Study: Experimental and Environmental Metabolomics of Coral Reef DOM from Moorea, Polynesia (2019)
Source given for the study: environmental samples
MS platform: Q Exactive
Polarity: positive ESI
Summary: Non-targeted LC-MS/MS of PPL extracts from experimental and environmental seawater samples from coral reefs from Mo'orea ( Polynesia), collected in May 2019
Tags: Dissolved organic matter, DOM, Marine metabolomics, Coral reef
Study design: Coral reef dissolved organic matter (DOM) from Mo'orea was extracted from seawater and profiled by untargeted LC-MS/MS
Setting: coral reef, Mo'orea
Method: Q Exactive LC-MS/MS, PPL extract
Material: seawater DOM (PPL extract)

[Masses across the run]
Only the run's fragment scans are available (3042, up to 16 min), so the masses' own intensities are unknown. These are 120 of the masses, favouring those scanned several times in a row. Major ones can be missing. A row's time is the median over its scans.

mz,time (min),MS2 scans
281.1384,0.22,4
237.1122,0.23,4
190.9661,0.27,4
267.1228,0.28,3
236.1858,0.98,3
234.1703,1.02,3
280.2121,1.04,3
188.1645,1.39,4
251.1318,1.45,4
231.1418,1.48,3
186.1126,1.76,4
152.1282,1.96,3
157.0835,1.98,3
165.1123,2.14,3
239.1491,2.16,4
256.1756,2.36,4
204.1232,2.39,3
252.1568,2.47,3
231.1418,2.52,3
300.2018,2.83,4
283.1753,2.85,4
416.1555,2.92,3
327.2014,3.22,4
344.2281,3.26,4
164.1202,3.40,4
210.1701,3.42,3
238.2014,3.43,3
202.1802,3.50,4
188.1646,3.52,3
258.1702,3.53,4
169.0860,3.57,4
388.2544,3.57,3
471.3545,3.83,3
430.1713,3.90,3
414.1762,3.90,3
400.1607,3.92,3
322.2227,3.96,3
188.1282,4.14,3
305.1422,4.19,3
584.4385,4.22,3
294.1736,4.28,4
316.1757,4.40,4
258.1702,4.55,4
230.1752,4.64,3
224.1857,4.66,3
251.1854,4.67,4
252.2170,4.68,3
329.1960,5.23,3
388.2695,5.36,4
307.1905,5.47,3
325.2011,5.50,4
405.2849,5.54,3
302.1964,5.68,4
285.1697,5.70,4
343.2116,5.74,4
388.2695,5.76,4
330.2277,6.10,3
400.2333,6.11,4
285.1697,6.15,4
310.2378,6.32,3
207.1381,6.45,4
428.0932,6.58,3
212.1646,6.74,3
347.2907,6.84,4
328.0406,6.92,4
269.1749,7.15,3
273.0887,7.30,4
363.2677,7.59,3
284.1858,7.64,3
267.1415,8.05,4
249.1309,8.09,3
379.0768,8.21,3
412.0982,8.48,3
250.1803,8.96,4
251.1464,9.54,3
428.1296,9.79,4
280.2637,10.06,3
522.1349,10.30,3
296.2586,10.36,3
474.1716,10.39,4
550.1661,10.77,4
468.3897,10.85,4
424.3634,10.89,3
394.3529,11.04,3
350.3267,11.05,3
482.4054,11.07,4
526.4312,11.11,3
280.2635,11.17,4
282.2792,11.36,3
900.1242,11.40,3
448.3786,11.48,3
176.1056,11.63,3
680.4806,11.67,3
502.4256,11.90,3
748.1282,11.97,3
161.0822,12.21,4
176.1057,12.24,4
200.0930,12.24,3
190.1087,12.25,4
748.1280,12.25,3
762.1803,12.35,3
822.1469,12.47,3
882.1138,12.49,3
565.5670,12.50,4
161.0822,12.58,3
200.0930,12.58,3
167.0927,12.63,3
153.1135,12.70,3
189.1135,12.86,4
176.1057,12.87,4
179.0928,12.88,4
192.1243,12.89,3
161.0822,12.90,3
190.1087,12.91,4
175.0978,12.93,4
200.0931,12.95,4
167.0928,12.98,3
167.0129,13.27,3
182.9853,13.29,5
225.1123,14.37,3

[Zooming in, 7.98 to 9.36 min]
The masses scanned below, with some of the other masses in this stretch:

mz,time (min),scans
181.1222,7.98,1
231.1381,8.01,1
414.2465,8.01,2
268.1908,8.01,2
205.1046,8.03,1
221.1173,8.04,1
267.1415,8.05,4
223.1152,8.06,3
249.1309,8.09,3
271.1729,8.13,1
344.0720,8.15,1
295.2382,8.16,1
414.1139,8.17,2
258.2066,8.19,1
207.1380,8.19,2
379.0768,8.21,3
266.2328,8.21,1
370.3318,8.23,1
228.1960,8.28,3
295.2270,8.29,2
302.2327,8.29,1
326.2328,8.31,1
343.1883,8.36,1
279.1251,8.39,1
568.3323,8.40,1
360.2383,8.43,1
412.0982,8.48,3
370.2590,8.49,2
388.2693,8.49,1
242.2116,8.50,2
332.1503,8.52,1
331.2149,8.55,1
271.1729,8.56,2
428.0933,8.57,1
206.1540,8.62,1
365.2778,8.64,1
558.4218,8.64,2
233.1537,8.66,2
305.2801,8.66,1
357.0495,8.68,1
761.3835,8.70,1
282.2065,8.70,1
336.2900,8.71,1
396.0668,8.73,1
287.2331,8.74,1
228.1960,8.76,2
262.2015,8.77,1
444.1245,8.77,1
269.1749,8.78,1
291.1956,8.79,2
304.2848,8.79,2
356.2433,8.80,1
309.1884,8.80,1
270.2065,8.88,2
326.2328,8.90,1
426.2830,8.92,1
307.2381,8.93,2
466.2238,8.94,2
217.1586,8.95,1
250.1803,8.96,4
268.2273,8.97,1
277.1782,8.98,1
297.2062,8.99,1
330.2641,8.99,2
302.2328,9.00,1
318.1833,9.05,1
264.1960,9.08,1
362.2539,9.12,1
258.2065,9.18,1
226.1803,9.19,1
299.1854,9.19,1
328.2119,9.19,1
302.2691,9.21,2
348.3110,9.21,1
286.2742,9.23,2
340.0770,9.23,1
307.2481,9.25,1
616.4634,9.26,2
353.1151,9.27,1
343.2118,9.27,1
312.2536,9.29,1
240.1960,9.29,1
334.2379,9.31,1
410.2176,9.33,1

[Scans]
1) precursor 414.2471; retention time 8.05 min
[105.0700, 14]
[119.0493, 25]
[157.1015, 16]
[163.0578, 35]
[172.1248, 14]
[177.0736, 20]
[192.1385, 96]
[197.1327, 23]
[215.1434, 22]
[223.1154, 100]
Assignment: Low-mass fragments fit 157.1015 C12H13+, 105.0700 C8H9+. Ranked ion formulas (unconfirmed): C25H36NO2S+, score 0.41. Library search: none.

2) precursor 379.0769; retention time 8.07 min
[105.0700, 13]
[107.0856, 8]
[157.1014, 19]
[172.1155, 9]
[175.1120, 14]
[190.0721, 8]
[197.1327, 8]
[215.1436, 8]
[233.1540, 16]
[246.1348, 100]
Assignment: Low-mass fragments fit 157.1014 C12H13+, 107.0856 C8H11+, 105.0700 C8H9+. No formula scored well. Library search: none.

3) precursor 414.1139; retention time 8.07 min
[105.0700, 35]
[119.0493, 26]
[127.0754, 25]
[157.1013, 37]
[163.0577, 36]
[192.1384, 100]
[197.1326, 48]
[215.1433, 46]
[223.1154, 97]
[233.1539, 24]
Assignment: Low-mass fragments fit 157.1013 C12H13+, 127.0754 C7H11O2+, 105.0700 C8H9+. Ranked ion formulas (unconfirmed): C19H25ClNO5S+, score 0.13. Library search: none.

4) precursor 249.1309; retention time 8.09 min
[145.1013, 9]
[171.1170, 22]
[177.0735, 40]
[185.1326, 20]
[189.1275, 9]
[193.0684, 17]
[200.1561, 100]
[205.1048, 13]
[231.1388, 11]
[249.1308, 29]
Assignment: Tentative composition C15H21OS+. Confidence 0.89.
Fragment ions: 249.1308 precursor; 205.1048 C13H17S+ (loss of C2H4O); 200.1561 C15H20+•; 193.0684 C11H13OS+ (loss of C4H8); 189.1275 C13H17O+ (loss of C2H4S); 185.1326 C14H17+ (loss of CH4OS); 177.0735 C11H13S+ (loss of C4H8O); 171.1170 C13H15+ (loss of C2H6OS); 145.1013 C11H13+

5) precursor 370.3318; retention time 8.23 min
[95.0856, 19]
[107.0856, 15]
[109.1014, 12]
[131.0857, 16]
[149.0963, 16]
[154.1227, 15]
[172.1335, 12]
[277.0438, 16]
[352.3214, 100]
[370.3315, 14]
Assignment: Tentative composition C22H44NO3+. Confidence 0.86.
Fragment ions: 370.3315 precursor; 352.3214 C22H42NO2+ (loss of H2O); 172.1335 C9H18NO2+; 154.1227 C9H16NO+; 149.0963 C10H13O+; 131.0857 C10H11+; 109.1014 C8H13+; 107.0856 C8H11+; 95.0856 C7H11+

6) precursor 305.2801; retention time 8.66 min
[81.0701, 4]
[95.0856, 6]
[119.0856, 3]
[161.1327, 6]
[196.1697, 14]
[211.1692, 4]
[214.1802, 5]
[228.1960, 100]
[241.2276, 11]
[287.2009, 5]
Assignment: Low-mass fragments fit 95.0856 C7H11+. Ranked ion formulas (unconfirmed): C16H37N2O3+, score 0.23. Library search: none.

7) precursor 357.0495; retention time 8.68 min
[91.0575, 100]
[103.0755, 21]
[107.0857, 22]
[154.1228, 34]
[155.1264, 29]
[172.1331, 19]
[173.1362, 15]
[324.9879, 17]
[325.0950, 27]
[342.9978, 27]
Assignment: Low-mass fragments fit 154.1228 C9H16NO+, 107.0857 C8H11+, 103.0755 C5H11O2+. No formula scored well. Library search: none.

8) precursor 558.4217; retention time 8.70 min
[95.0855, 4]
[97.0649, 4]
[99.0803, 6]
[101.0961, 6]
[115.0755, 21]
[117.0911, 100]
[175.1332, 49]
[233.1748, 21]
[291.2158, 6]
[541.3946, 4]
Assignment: Tentatively PPG (9), CC(O)COC(C)COC(C)COC(C)COC(C)COC(C)COC(C)COC(C)COC(C)CO (C27H56O10, [M+NH4]+). Confidence 0.65. Likely class: Organooxygen compounds.
Fragment ions: 541.3946 C27H57O10+ (loss of NH3); 233.1748 C12H25O4+; 175.1332 C9H19O3+; 117.0911 C6H13O2+; 115.0755 C6H11O2+; 101.0961 C6H13O+; 99.0803 C6H11O+; 97.0649 C6H9O+; 95.0855 C7H11+
Ranked candidates for C27H56O10 [M+NH4]+: PPG (9), CC(O)COC(C)COC(C)COC(C)COC(C)COC(C)COC(C)COC(C)COC(C)CO, p=0.65; not listed, p=0.35

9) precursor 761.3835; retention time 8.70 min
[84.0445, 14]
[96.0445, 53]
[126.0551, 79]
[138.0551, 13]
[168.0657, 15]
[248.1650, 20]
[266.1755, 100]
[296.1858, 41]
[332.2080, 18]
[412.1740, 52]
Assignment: Low-mass fragments fit 168.0657 C8H10NO3+, 138.0551 C7H8NO2+, 126.0551 C6H8NO2+, 96.0445 C5H6NO+, 84.0445 C4H6NO+. No formula scored well. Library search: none.

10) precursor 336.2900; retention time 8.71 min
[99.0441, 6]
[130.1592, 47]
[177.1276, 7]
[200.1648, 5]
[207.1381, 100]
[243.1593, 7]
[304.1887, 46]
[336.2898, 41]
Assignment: The ion is C21H38NO2+. Confidence 0.99.
Fragment ions: 336.2898 precursor; 207.1381 C13H19O2+; 200.1648 C11H22NO2+; 177.1276 C12H17O+; 130.1592 C8H20N+; 99.0441 C5H7O2+

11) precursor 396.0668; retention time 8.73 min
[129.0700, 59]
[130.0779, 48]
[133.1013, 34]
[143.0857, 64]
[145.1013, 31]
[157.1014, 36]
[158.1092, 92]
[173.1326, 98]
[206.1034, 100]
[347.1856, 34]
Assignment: Low-mass fragments fit 173.1326 C13H17+, 157.1014 C12H13+, 145.1013 C11H13+, 143.0857 C11H11+, 129.0700 C10H9+. No formula scored well. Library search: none.

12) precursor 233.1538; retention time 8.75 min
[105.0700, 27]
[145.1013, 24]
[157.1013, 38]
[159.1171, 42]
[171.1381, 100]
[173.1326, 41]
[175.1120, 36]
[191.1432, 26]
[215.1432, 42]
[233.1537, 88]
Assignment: The ion is C15H21O2+. Confidence 1.00.
Fragment ions: 233.1537 precursor; 215.1432 C15H19O+ (loss of H2O); 191.1432 C13H19O+ (loss of C2H2O); 175.1120 C12H15O+ (loss of C3H6O); 173.1326 C13H17+ (loss of C2H4O2); 159.1171 C12H15+ (loss of C3H6O2); 157.1013 C12H13+ (loss of C3H8O2); 145.1013 C11H13+ (loss of C4H8O2); 105.0700 C8H9+

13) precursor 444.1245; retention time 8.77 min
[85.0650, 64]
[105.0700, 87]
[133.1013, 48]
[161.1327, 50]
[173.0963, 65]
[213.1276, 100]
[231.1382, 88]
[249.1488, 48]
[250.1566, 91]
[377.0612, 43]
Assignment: Low-mass fragments fit 161.1327 C12H17+, 105.0700 C8H9+, 85.0650 C5H9O+. Ranked ion formulas (unconfirmed): C17H22N3O11+, score 0.27. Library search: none.

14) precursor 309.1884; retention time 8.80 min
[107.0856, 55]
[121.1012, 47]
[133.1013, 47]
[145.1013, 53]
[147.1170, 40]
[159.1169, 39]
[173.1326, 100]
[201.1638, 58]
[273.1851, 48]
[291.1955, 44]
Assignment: Low-mass fragments fit 173.1326 C13H17+, 159.1169 C12H15+, 147.1170 C11H15+, 145.1013 C11H13+, 107.0856 C8H11+. Ranked ion formulas (unconfirmed): C18H29O2S+, score 0.34. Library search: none.

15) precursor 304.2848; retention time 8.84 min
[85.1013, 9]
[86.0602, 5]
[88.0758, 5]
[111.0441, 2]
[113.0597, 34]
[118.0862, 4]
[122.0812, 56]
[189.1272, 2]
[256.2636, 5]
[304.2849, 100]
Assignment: Tentative composition C17H38NO3+. Confidence 0.55.
Fragment ions: 304.2849 precursor; 256.2636 C16H34NO+ (loss of CH4O2); 122.0812 C4H12NO3+; 118.0862 C5H12NO2+; 113.0597 C6H9O2+; 88.0758 C4H10NO+; 86.0602 C4H8NO+; 85.1013 C6H13+
Ranked candidates for C17H37NO3 [M+H]+: N,N-bis(2-hydroxyethyl)tridecan-1-amine oxide, CCCCCCCCCCCCC[N+]([O-])(CCO)CCO, p=0.44; not listed, p=0.56

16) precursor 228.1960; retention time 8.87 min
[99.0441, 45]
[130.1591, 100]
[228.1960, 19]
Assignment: C13H26NO2+; most likely C13H25NO2 as [M+H]+. No structure assigned. Confidence 0.90.
Fragment ions: 228.1960 precursor; 130.1591 C8H20N+ (loss of C5H6O2); 99.0441 C5H7O2+
Ranked candidates for C13H25NO2 [M+H]+: N-octyl-4-oxopentanamide, CCCCCCCCNC(=O)CCC(C)=O, p=0.35; not listed, p=0.65

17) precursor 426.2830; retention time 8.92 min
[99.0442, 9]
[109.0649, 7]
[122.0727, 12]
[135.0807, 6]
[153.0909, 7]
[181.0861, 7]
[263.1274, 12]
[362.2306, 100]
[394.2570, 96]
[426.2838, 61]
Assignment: Tentative composition C21H41NNaO6+. Confidence 0.55.
Fragment ions: 426.2838 precursor; 394.2570 C20H37NNaO5+ (loss of CH4O); 181.0861 C10H13O3+; 153.0909 C9H13O2+; 135.0807 C9H11O+; 122.0727 C8H10O+•; 109.0649 C7H9O+; 99.0442 C5H7O2+

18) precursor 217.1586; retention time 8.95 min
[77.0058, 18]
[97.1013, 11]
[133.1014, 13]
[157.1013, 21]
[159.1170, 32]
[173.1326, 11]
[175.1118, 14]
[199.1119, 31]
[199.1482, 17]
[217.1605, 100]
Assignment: Losses from the precursor: H2O to 199.1482, C3H6 to 175.1118. Low-mass fragments fit 173.1326 C13H17+, 159.1170 C12H15+, 157.1013 C12H13+, 97.1013 C7H13+. No formula scored well. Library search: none.

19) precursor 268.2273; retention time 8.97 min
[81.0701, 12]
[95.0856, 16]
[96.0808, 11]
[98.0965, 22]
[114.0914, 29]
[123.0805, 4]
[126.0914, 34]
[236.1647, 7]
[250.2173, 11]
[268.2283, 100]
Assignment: The ion is C16H30NO2+. Confidence 0.99.
Fragment ions: 268.2283 precursor; 250.2173 C16H28NO+ (loss of H2O); 126.0914 C7H12NO+; 114.0914 C6H12NO+; 98.0965 C6H12N+; 96.0808 C6H10N+; 95.0856 C7H11+; 81.0701 C6H9+

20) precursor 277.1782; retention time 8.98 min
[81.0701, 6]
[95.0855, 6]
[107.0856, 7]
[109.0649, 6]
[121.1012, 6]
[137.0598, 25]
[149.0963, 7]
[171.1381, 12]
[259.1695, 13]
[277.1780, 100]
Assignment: Low-mass fragments fit 171.1381 C10H19O2+, 149.0963 C10H13O+, 137.0598 C8H9O2+, 109.0649 C7H9O+, 107.0856 C8H11+, 95.0855 C7H11+, 81.0701 C6H9+. No formula scored well. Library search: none.

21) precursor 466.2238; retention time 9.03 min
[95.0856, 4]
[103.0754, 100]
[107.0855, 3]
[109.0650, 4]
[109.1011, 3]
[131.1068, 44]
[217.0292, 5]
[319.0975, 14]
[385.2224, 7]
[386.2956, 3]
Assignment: Low-mass fragments fit 131.1068 C7H15O2+, 103.0754 C5H11O2+. Ranked ion formulas (unconfirmed): C27H32NO6+, score 0.09. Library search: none.

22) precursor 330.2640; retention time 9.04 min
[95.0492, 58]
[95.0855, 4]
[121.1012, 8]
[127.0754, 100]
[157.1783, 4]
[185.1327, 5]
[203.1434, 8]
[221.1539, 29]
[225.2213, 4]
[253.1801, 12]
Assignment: C18H36NO4+; most likely C18H32O4 as [M+NH4]+. No structure assigned. Confidence 0.90.
Fragment ions: 253.1801 C15H25O3+; 225.2213 C15H29O+; 127.0754 C7H11O2+; 95.0492 C6H7O+

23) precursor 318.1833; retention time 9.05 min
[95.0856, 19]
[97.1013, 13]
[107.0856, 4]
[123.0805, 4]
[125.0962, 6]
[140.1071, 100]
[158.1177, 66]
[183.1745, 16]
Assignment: Tentative composition C17H29KNO2+. Another ion of the same compound would help confirm this. Confidence 0.55.
Fragment ions: 183.1745 C12H23O+; 158.1177 C8H16NO2+; 140.1071 C8H14NO+; 125.0962 C8H13O+; 97.1013 C7H13+; 95.0856 C7H11+

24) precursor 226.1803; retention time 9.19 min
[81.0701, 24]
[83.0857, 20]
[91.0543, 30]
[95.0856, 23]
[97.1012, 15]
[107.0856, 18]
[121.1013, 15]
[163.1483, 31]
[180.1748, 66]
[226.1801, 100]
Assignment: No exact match. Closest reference: Brassylic acid, O=C(O)CCCCCCCCCCCC(=O)O ([M+H-H2O]+ 227.1642), shifted by -0.9840 (+HN -O). (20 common, 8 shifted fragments) That gives C13H24NO2+. Treat the relationship as a lead only.
Fragment ions: 226.1801 precursor; 180.1748 C12H22N+ (loss of CH2O2); 163.1483 C12H19+ (loss of CH5NO2); 107.0856 C8H11+; 97.1012 C7H13+; 95.0856 C7H11+; 91.0543 C7H7+; 83.0857 C6H11+; 81.0701 C6H9+

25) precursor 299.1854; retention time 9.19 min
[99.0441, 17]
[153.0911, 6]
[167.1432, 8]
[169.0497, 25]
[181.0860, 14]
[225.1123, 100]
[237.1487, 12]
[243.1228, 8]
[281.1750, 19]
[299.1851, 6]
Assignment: The ion is C16H27O5+. Confidence 0.97.
Fragment ions: 299.1851 precursor; 281.1750 C16H25O4+ (loss of H2O); 243.1228 C12H19O5+ (loss of C4H8); 237.1487 C14H21O3+ (loss of C2H6O2); 225.1123 C12H17O4+ (loss of C4H10O); 181.0860 C10H13O3+; 169.0497 C8H9O4+; 167.1432 C11H19O+; 153.0911 C9H13O2+; 99.0441 C5H7O2+

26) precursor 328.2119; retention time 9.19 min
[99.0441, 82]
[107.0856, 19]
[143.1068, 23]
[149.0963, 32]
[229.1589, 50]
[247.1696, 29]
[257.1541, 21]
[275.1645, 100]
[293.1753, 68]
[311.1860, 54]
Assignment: C17H30NO5+; most likely C17H26O5 as [M+NH4]+. No structure assigned. Confidence 0.99.
Fragment ions: 311.1860 C17H27O5+ (loss of NH3); 293.1753 C17H25O4+ (loss of H2O + NH3); 275.1645 C17H23O3+ (loss of 2 H2O + NH3); 257.1541 C17H21O2+; 247.1696 C16H23O2+; 229.1589 C16H21O+; 149.0963 C10H13O+; 143.1068 C8H15O2+; 107.0856 C8H11+; 99.0441 C5H7O2+

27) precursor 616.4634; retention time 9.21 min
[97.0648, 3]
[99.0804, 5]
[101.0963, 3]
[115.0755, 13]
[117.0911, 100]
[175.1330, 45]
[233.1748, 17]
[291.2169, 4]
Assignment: [M+NH4]+ of C30H62O11: PPG (10), CC(O)COC(C)COC(C)COC(C)COC(C)COC(C)COC(C)COC(C)COC(C)COC(C)CO, or an isomer much like it. Confidence 0.94. Likely class: Organooxygen compounds.
Fragment ions: 291.2169 C15H31O5+; 233.1748 C12H25O4+; 175.1330 C9H19O3+; 117.0911 C6H13O2+; 115.0755 C6H11O2+; 99.0804 C6H11O+
Ranked candidates for C30H62O11 [M+NH4]+: PPG (10), CC(O)COC(C)COC(C)COC(C)COC(C)COC(C)COC(C)COC(C)COC(C)COC(C)CO, p=0.48; CC(O)COC(C)COC(C)COC(C)COC(C)COCC(C)OCC(C)OCC(C)OCC(C)OCC(C)O, p=0.10; not listed, p=0.42

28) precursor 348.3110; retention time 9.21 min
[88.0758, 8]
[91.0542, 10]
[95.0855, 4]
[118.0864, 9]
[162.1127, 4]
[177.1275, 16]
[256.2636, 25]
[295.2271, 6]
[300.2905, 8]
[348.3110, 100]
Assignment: Tentative composition C19H42NO4+. Confidence 0.85.
Fragment ions: 348.3110 precursor; 300.2905 C18H38NO2+ (loss of CH4O2); 256.2636 C16H34NO+ (loss of C3H8O3); 177.1275 C12H17O+; 162.1127 C7H16NO3+; 118.0864 C5H12NO2+; 95.0855 C7H11+; 91.0542 C7H7+; 88.0758 C4H10NO+

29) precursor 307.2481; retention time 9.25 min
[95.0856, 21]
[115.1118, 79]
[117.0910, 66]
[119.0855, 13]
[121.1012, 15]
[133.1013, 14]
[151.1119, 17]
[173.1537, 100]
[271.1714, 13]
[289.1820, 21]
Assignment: C16H35O5+; most likely C16H34O5 as [M+H]+. No structure assigned. Confidence 0.96.
Fragment ions: 173.1537 C10H21O2+; 151.1119 C10H15O+; 119.0855 C9H11+; 117.0910 C6H13O2+; 115.1118 C7H15O+; 95.0856 C7H11+
Ranked candidates for C16H34O5 [M+H]+: CCCCOCC(C)OCC(C)OCC(C)OCC(C)O, p=0.09; 2-[2-[2-(2-butoxypropoxy)propoxy]propoxy]propan-1-ol, CCCCOC(C)COC(C)COC(C)COC(C)CO, p=0.03; not listed, p=0.88

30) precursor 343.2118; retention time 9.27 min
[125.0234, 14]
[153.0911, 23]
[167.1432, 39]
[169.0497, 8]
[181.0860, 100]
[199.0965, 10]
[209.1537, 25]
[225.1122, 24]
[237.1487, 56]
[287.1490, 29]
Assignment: C18H31O6+; most likely C18H30O6 as [M+H]+. No structure assigned. Confidence 0.90.
Fragment ions: 287.1490 C14H23O6+ (loss of C4H8); 237.1487 C14H21O3+; 225.1122 C12H17O4+; 209.1537 C13H21O2+; 199.0965 C10H15O4+; 181.0860 C10H13O3+; 169.0497 C8H9O4+; 167.1432 C11H19O+; 153.0911 C9H13O2+; 125.0234 C6H5O3+

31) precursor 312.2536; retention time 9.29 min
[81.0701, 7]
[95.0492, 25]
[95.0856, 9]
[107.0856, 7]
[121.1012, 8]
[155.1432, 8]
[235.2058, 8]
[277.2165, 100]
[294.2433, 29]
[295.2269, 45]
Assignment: The ion is C18H34NO3+. Confidence 1.00.
Fragment ions: 295.2269 C18H31O3+ (loss of NH3); 294.2433 C18H32NO2+ (loss of H2O); 277.2165 C18H29O2+ (loss of H2O + NH3); 235.2058 C16H27O+ (loss of C2H7NO2); 155.1432 C10H19O+; 107.0856 C8H11+; 95.0856 C7H11+; 95.0492 C6H7O+; 81.0701 C6H9+

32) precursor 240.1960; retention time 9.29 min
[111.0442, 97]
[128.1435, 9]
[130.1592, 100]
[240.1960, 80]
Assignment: C14H26NO2+; most likely C14H25NO2 as [M+H]+. No structure assigned. Confidence 0.92.
Fragment ions: 240.1960 precursor; 130.1592 C8H20N+; 128.1435 C8H18N+; 111.0442 C6H7O2+
Ranked candidates for C14H25NO2 [M+H]+: [5-[(octylamino)methyl]furan-2-yl]methanol, CCCCCCCCNCc1ccc(CO)o1, p=0.45; [5-[(dibutylamino)methyl]furan-2-yl]methanol, CCCCN(CCCC)Cc1ccc(CO)o1, p=0.24; [5-[[bis(2-methylpropyl)amino]methyl]furan-2-yl]methanol, CC(C)CN(Cc1ccc(CO)o1)CC(C)C, p=0.04; not listed, p=0.27

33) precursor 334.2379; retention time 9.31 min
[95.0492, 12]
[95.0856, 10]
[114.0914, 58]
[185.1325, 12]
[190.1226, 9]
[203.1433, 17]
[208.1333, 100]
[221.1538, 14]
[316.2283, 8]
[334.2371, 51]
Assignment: The ion is C20H32NO3+. Confidence 1.00.
Fragment ions: 334.2371 precursor; 316.2283 C20H30NO2+ (loss of H2O); 221.1538 C14H21O2+; 208.1333 C12H18NO2+; 203.1433 C14H19O+; 190.1226 C12H16NO+; 185.1325 C14H17+; 114.0914 C6H12NO+; 95.0856 C7H11+; 95.0492 C6H7O+

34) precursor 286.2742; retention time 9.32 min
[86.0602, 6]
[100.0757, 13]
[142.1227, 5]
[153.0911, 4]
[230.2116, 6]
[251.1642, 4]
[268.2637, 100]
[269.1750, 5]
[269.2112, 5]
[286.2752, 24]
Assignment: C17H36NO2+; most likely C17H35NO2 as [M+H]+. No structure assigned. Confidence 0.84.
Fragment ions: 286.2752 precursor; 268.2637 C17H34NO+ (loss of H2O); 230.2116 C13H28NO2+ (loss of C4H8); 142.1227 C8H16NO+; 100.0757 C5H10NO+; 86.0602 C4H8NO+

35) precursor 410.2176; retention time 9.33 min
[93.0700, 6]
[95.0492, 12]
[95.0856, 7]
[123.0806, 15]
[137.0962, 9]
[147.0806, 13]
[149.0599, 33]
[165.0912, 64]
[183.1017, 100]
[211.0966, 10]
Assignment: C21H32NO7+; most likely C21H28O7 as [M+NH4]+. No structure assigned. Confidence 0.98.
Fragment ions: 211.0966 C11H15O4+; 183.1017 C10H15O3+; 165.0912 C10H13O2+; 149.0599 C9H9O2+; 147.0806 C10H11O+; 137.0962 C9H13O+; 95.0856 C7H11+; 95.0492 C6H7O+; 93.0700 C7H9+

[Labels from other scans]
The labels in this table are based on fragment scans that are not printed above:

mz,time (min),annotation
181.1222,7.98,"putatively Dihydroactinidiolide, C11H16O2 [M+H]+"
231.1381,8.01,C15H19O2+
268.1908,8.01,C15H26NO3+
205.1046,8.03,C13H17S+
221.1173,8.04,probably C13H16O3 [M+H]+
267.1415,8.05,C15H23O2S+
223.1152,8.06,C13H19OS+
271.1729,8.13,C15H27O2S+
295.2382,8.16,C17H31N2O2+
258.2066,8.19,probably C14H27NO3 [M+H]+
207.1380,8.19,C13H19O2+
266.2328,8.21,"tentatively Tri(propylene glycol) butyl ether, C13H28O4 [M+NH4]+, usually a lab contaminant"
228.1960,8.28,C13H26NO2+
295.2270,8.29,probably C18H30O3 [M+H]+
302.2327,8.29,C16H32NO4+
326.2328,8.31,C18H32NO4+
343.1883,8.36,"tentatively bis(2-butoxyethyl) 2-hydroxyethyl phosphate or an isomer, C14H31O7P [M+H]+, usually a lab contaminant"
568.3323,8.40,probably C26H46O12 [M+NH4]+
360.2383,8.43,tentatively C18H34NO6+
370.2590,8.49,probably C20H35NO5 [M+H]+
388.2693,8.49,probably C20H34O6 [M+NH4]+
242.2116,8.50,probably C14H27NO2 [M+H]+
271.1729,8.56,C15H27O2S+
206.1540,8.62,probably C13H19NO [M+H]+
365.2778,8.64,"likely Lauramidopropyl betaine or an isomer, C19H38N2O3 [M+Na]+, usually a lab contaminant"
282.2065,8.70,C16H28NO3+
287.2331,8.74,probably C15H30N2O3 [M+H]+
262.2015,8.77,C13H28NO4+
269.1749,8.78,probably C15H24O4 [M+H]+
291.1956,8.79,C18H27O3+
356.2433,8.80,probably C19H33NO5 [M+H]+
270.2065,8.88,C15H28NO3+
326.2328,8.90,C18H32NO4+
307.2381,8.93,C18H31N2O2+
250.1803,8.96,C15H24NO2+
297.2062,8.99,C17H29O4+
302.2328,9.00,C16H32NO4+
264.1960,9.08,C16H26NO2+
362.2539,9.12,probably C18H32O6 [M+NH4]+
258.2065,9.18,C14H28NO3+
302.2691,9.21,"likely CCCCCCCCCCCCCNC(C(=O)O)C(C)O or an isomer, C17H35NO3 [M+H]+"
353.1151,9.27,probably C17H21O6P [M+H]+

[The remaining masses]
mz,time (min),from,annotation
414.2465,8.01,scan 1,unlabelled
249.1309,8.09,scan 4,tentatively C15H21OS+
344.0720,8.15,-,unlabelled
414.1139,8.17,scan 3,unlabelled
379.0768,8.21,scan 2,unlabelled
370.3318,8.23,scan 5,tentatively C22H44NO3+
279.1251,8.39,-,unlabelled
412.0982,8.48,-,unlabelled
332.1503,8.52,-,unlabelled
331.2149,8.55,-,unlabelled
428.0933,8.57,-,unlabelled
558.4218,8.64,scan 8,"tentatively PPG (9), C27H56O10 [M+NH4]+, usually a lab contaminant"
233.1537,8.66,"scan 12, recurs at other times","C15H21O2+ (perhaps background, or a peak's tail)"
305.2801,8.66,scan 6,unlabelled
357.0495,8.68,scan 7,unlabelled
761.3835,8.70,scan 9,unlabelled
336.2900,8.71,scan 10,C21H38NO2+
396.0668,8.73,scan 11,unlabelled
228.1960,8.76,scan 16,probably C13H25NO2 [M+H]+
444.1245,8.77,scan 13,unlabelled
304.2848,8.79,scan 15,tentatively C17H38NO3+
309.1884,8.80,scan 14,unlabelled
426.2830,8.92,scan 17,tentatively C21H41NNaO6+
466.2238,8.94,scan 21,unlabelled
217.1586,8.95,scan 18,unlabelled
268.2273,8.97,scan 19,C16H30NO2+
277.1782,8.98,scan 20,unlabelled
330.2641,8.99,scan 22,probably C18H32O4 [M+NH4]+
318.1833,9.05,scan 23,tentatively C17H29KNO2+
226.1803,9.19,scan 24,C13H24NO2+
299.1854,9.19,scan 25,C16H27O5+
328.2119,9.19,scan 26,probably C17H26O5 [M+NH4]+
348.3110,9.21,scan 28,tentatively C19H42NO4+
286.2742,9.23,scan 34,probably C17H35NO2 [M+H]+
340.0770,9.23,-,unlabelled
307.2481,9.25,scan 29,probably C16H34O5 [M+H]+
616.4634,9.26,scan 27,"PPG (10) or an isomer, C30H62O11 [M+NH4]+, usually a lab contaminant"
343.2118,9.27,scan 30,probably C18H30O6 [M+H]+
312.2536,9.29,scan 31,C18H34NO3+
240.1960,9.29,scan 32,probably C14H25NO2 [M+H]+
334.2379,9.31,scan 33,C20H32NO3+
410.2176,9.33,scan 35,probably C21H28O7 [M+NH4]+